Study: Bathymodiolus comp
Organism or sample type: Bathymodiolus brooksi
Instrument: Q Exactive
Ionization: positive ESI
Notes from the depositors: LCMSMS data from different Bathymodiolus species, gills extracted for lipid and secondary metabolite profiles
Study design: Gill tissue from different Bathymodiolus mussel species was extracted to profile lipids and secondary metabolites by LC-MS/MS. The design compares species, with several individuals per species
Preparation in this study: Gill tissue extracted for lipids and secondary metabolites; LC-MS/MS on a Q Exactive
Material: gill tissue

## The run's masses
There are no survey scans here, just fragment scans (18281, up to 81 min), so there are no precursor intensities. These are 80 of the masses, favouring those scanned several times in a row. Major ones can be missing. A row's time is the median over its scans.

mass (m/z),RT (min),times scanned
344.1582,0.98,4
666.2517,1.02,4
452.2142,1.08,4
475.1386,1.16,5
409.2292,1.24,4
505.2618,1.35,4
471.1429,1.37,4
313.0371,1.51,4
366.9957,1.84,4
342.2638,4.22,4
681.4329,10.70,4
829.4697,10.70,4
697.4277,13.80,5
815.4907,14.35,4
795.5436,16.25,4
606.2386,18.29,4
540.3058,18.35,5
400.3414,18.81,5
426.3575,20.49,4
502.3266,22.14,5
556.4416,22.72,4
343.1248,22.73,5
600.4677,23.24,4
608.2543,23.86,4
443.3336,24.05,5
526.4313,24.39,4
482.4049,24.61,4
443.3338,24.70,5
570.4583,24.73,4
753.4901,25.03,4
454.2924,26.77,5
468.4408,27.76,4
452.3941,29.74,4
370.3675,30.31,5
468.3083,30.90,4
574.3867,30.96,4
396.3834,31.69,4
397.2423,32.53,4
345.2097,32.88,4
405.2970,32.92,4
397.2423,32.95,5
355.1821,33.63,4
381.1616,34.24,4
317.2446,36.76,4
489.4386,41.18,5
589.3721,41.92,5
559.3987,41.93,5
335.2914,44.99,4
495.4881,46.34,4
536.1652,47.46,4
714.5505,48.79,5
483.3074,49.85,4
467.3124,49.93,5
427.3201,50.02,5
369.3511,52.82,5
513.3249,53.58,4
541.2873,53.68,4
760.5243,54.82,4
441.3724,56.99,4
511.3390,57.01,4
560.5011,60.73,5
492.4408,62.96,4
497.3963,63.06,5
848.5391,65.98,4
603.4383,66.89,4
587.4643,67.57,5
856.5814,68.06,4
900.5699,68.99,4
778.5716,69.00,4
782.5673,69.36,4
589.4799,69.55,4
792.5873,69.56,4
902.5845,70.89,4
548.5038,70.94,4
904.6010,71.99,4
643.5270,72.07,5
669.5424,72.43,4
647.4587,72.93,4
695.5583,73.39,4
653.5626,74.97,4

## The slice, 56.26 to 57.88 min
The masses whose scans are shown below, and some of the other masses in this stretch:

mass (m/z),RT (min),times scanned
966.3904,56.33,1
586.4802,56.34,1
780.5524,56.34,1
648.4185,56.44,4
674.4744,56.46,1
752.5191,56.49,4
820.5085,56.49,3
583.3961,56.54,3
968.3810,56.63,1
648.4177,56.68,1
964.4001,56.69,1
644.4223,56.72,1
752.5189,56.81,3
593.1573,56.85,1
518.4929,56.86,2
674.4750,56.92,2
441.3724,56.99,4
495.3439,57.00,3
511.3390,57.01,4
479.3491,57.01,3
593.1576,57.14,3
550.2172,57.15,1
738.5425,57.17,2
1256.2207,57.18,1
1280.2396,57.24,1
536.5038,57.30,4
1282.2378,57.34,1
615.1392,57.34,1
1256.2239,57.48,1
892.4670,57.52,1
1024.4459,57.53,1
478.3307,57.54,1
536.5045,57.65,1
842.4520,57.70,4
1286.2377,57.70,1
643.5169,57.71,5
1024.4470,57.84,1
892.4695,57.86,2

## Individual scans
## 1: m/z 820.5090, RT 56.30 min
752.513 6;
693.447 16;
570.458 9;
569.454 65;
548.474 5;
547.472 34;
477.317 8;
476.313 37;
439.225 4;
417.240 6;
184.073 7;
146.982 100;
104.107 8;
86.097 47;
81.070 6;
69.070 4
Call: Small ions: 104.107 C5H14NO+, 86.097 C5H12N+, 81.070 C6H9+.

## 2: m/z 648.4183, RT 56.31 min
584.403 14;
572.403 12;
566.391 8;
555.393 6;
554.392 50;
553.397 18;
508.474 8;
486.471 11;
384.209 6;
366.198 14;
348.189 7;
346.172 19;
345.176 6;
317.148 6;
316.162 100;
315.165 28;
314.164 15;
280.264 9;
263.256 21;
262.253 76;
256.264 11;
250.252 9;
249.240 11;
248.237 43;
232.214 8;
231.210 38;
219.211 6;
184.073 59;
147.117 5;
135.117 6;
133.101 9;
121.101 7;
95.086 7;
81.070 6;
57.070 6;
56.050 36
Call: Neutral losses: CH2O2 + H2O to 584.403. Small ions: 147.117 C11H15+, 135.117 C10H15+, 133.101 C10H13+, 121.101 C9H13+, 95.086 C7H11+, 81.070 C6H9+, 57.070 C4H9+.

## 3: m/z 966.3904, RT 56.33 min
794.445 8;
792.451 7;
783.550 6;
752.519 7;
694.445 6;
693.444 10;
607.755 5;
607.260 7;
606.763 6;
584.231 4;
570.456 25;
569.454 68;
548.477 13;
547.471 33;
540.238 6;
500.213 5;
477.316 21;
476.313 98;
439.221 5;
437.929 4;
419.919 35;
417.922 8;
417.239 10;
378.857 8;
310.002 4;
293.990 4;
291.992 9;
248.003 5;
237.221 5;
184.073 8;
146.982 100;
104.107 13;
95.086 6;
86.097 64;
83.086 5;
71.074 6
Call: Small ions: 104.107 C5H14NO+, 95.086 C7H11+, 86.097 C5H12N+, 83.086 C6H11+.

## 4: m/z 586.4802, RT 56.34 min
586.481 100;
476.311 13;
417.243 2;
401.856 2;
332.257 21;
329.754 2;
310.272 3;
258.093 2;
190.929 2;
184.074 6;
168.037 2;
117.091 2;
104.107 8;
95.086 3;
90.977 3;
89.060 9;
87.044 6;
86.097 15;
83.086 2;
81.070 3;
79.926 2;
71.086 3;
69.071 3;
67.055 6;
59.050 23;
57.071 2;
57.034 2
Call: Ion formula probably C35H65NNaO4+. Another ion of the same compound would help confirm this. Confidence 0.58.
Fragment ions:
- m/z 57.034 C3H5O+
- m/z 57.071 C4H9+
- m/z 59.050 C3H7O+
- m/z 67.055 C5H7+
- m/z 69.071 C5H9+
- m/z 71.086 C5H11+
- m/z 81.070 C6H9+
- m/z 83.086 C6H11+
- m/z 86.097 C5H12N+
- m/z 87.044 C4H7O2+
- m/z 95.086 C7H11+
- m/z 104.107 C5H14NO+
- m/z 117.091 C6H13O2+
- m/z 310.272 C17H37NNaO2+
- m/z 332.257 C19H35NNaO2+
- m/z 586.481 C35H65NNaO4+ precursor

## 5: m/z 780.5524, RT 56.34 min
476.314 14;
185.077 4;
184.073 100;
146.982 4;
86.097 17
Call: Likely formula C44H78NO8P ([M+H]+, ion C44H79NO8P+). Confidence 0.97.
Fragment ions:
- m/z 86.097 C5H12N+
- m/z 184.073 C5H15NO4P+
- m/z 476.314 C24H47NO6P+

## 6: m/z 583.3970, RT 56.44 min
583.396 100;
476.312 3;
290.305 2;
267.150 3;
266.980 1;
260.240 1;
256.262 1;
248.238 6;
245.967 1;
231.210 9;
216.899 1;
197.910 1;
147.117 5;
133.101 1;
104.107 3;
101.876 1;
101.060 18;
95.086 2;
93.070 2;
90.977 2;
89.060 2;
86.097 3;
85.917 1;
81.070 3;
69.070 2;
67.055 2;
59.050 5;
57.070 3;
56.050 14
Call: Small ions: 133.101 C10H13+, 104.107 C5H14NO+, 101.060 C5H9O2+, 95.086 C7H11+, 93.070 C7H9+, 89.060 C4H9O2+, 86.097 C5H12N+, 81.070 C6H9+, 69.070 C5H9+, 67.055 C5H7+, 59.050 C3H7O+, 57.070 C4H9+.

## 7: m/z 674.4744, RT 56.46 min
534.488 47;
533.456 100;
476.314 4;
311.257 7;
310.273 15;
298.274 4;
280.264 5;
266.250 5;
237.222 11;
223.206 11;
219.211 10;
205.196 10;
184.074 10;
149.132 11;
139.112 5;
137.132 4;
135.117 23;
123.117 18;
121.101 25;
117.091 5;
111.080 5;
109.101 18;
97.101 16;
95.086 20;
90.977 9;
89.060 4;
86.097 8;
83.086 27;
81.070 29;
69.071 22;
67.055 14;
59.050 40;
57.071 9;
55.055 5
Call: Composition C36H69NO8P+; not identified further. Confidence 0.99.
Fragment ions:
- m/z 55.055 C4H7+
- m/z 57.071 C4H9+
- m/z 59.050 C3H7O+
- m/z 67.055 C5H7+
- m/z 69.071 C5H9+
- m/z 81.070 C6H9+
- m/z 83.086 C6H11+
- m/z 86.097 C5H12N+
- m/z 95.086 C7H11+
- m/z 97.101 C7H13+
- m/z 109.101 C8H13+
- m/z 111.080 C7H11O+
- m/z 117.091 C6H13O2+
- m/z 121.101 C9H13+
- m/z 123.117 C9H15+
- m/z 135.117 C10H15+
- m/z 137.132 C10H17+
- m/z 139.112 C9H15O+
- m/z 149.132 C11H17+
- m/z 184.074 C5H15NO4P+
- m/z 205.196 C15H25+
- m/z 219.211 C16H27+
- m/z 223.206 C15H27O+
- m/z 237.222 C16H29O+
- m/z 280.264 C18H34NO+
- m/z 476.314 C24H47NO6P+

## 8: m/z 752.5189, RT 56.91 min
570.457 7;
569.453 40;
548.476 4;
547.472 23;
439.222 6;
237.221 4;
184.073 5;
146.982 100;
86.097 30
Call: Composition C40H76NNaO8P+; not identified further. Confidence 0.93.
Fragment ions:
- m/z 86.097 C5H12N+
- m/z 146.982 C2H5NaO4P+
- m/z 439.222 C21H37NaO6P+
- m/z 547.472 C33H64NaO4+

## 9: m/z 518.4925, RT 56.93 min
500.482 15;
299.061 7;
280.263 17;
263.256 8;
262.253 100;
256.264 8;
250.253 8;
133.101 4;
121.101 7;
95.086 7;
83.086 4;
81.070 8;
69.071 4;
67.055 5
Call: Likely formula C34H65NO3 ([M+H-H2O]+, ion C34H64NO2+). Confidence 0.92.
Fragment ions:
- m/z 67.055 C5H7+
- m/z 69.071 C5H9+
- m/z 81.070 C6H9+
- m/z 83.086 C6H11+
- m/z 95.086 C7H11+
- m/z 121.101 C9H13+
- m/z 133.101 C10H13+
- m/z 256.264 C16H34NO+
- m/z 262.253 C18H32N+
- m/z 280.263 C18H34NO+

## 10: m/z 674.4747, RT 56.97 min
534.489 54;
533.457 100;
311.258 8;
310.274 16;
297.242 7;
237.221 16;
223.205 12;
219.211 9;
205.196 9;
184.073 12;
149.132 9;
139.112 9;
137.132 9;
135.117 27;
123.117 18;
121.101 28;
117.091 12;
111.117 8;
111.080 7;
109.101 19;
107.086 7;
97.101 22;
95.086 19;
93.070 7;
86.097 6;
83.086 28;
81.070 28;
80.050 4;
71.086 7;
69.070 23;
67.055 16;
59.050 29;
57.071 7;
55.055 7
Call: Composition C36H69NO8P+; not identified further. Confidence 0.99.
Fragment ions:
- m/z 55.055 C4H7+
- m/z 57.071 C4H9+
- m/z 59.050 C3H7O+
- m/z 67.055 C5H7+
- m/z 69.070 C5H9+
- m/z 71.086 C5H11+
- m/z 80.050 C5H6N+
- m/z 81.070 C6H9+
- m/z 83.086 C6H11+
- m/z 86.097 C5H12N+
- m/z 93.070 C7H9+
- m/z 95.086 C7H11+
- m/z 97.101 C7H13+
- m/z 107.086 C8H11+
- m/z 109.101 C8H13+
- m/z 111.080 C7H11O+
- m/z 111.117 C8H15+
- m/z 117.091 C6H13O2+
- m/z 121.101 C9H13+
- m/z 123.117 C9H15+
- m/z 135.117 C10H15+
- m/z 137.132 C10H17+
- m/z 139.112 C9H15O+
- m/z 149.132 C11H17+
- m/z 205.196 C15H25+
- m/z 219.211 C16H27+
- m/z 297.242 C18H33O3+
- m/z 310.274 C19H36NO2+
- m/z 311.258 C19H35O3+
- m/z 533.457 C34H61O4+
- m/z 534.489 C34H64NO3+

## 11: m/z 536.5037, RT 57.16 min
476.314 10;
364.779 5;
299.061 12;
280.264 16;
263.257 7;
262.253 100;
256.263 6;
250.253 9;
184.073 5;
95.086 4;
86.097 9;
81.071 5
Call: Likely formula C34H65NO3 ([M+H]+, ion C34H66NO3+). Confidence 0.96.
Fragment ions:
- m/z 81.071 C6H9+
- m/z 86.097 C5H12N+
- m/z 95.086 C7H11+
- m/z 262.253 C18H32N+
- m/z 280.264 C18H34NO+

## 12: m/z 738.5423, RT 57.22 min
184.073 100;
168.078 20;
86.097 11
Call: [M+H]+ of PC O-34:5, C42H76NO7P (rule-based lipid annotation). Only the total of carbons and double bonds is known.
Fragment ions:
- m/z 86.097 C5H12N+
- m/z 168.078 C5H15NO3P+
- m/z 184.073 C5H15NO4P+

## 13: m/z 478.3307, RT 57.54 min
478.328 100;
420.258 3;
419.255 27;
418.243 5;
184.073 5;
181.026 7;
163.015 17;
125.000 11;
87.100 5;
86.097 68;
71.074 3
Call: Lipid LPC 16:0 (C24H50NO7P, [M+H-H2O]+); chains and positions are not fixed. Confidence 0.95.
Fragment ions:
- m/z 86.097 C5H12N+
- m/z 125.000 C2H6O4P+
- m/z 163.015 C5H8O4P+
- m/z 181.026 C5H10O5P+
- m/z 184.073 C5H15NO4P+
- m/z 478.328 C24H49NO6P+ precursor

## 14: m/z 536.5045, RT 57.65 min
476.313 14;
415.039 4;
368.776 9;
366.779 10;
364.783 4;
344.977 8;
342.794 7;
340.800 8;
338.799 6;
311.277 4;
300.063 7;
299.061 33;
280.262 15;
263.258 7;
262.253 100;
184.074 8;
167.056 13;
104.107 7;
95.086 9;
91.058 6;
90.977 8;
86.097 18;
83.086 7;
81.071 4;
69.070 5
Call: Likely formula C34H65NO3 ([M+H]+, ion C34H66NO3+). Confidence 0.96.
Fragment ions:
- m/z 69.070 C5H9+
- m/z 81.071 C6H9+
- m/z 83.086 C6H11+
- m/z 86.097 C5H12N+
- m/z 95.086 C7H11+
- m/z 104.107 C5H14NO+
- m/z 262.253 C18H32N+

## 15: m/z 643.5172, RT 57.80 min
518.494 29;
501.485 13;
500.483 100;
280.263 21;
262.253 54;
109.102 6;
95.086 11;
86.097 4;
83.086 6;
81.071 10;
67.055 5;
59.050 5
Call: Tentatively CCCCCCCCCC=CCCC=CC(O)C(COP(=O)(O)CCN)NC(=O)CCCCCCCCCCCCCCC or a related isomer (C36H71N2O5P, [M+H]+). Confidence 0.52. Likely class: Sphingolipids.
Possible structures for C36H71N2O5P [M+H]+ (probability):
- CCCCCCCCCC=CCCC=CC(O)C(COP(=O)(O)CCN)NC(=O)CCCCCCCCCCCCCCC: 28%
- other: 72%
Fragment ions:
- m/z 59.050 C3H7O+
- m/z 67.055 C5H7+
- m/z 81.071 C6H9+
- m/z 83.086 C6H11+
- m/z 86.097 C5H12N+
- m/z 95.086 C7H11+
- m/z 109.102 C8H13+
- m/z 262.253 C18H32N+
- m/z 280.263 C18H34NO+
- m/z 500.483 C34H62NO+
- m/z 518.494 C34H64NO2+

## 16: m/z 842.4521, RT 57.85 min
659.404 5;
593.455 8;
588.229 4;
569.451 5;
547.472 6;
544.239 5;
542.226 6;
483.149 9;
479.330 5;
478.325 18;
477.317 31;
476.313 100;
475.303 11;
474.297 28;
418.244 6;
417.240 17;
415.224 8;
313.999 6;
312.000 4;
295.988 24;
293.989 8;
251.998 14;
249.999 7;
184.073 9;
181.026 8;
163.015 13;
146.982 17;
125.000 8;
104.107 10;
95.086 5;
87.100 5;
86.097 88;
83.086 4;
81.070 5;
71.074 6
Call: Small ions: 104.107 C5H14NO+, 86.097 C5H12N+.

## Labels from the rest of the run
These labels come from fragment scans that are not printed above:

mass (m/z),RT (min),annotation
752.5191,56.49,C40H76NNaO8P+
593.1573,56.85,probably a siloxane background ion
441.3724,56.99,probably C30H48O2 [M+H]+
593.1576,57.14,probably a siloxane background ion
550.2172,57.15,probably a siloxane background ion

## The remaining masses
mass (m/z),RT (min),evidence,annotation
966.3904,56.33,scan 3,no label
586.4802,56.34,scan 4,tentatively C35H65NNaO4+
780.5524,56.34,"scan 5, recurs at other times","probably C44H78NO8P [M+H]+ (perhaps background, or a peak's tail)"
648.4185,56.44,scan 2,no label
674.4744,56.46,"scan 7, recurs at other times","C36H69NO8P+ (perhaps background, or a peak's tail)"
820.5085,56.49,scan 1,no label
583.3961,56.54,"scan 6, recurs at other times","no label (perhaps background, or a peak's tail)"
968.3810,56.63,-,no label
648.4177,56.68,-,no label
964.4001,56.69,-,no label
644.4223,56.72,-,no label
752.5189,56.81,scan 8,C40H76NNaO8P+
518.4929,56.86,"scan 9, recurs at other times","probably C34H65NO3 [M+H-H2O]+ (perhaps background, or a peak's tail)"
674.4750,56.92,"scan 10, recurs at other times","C36H69NO8P+ (perhaps background, or a peak's tail)"
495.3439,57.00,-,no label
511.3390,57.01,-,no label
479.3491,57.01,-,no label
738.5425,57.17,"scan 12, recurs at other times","PC O-34:5, C42H76NO7P [M+H]+ (perhaps background, or a peak's tail)"
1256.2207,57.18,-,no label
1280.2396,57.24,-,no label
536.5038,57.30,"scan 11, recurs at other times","probably C34H65NO3 [M+H]+ (perhaps background, or a peak's tail)"
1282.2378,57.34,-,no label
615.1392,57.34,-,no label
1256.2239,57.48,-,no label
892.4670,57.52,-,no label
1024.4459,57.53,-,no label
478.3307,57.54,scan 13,"LPC 16:0, C24H50NO7P [M+H-H2O]+"
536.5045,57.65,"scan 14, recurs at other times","probably C34H65NO3 [M+H]+ (perhaps background, or a peak's tail)"
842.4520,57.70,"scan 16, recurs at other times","no label (perhaps background, or a peak's tail)"
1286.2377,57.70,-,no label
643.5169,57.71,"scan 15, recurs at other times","tentatively CCCCCCCCCC=CCCC=CC(O)C(COP(=O)(O)CCN)NC(=O)CCCCCCCCCCCCCCC or an isomer, C36H71N2O5P [M+H]+ (perhaps background, or a peak's tail)"
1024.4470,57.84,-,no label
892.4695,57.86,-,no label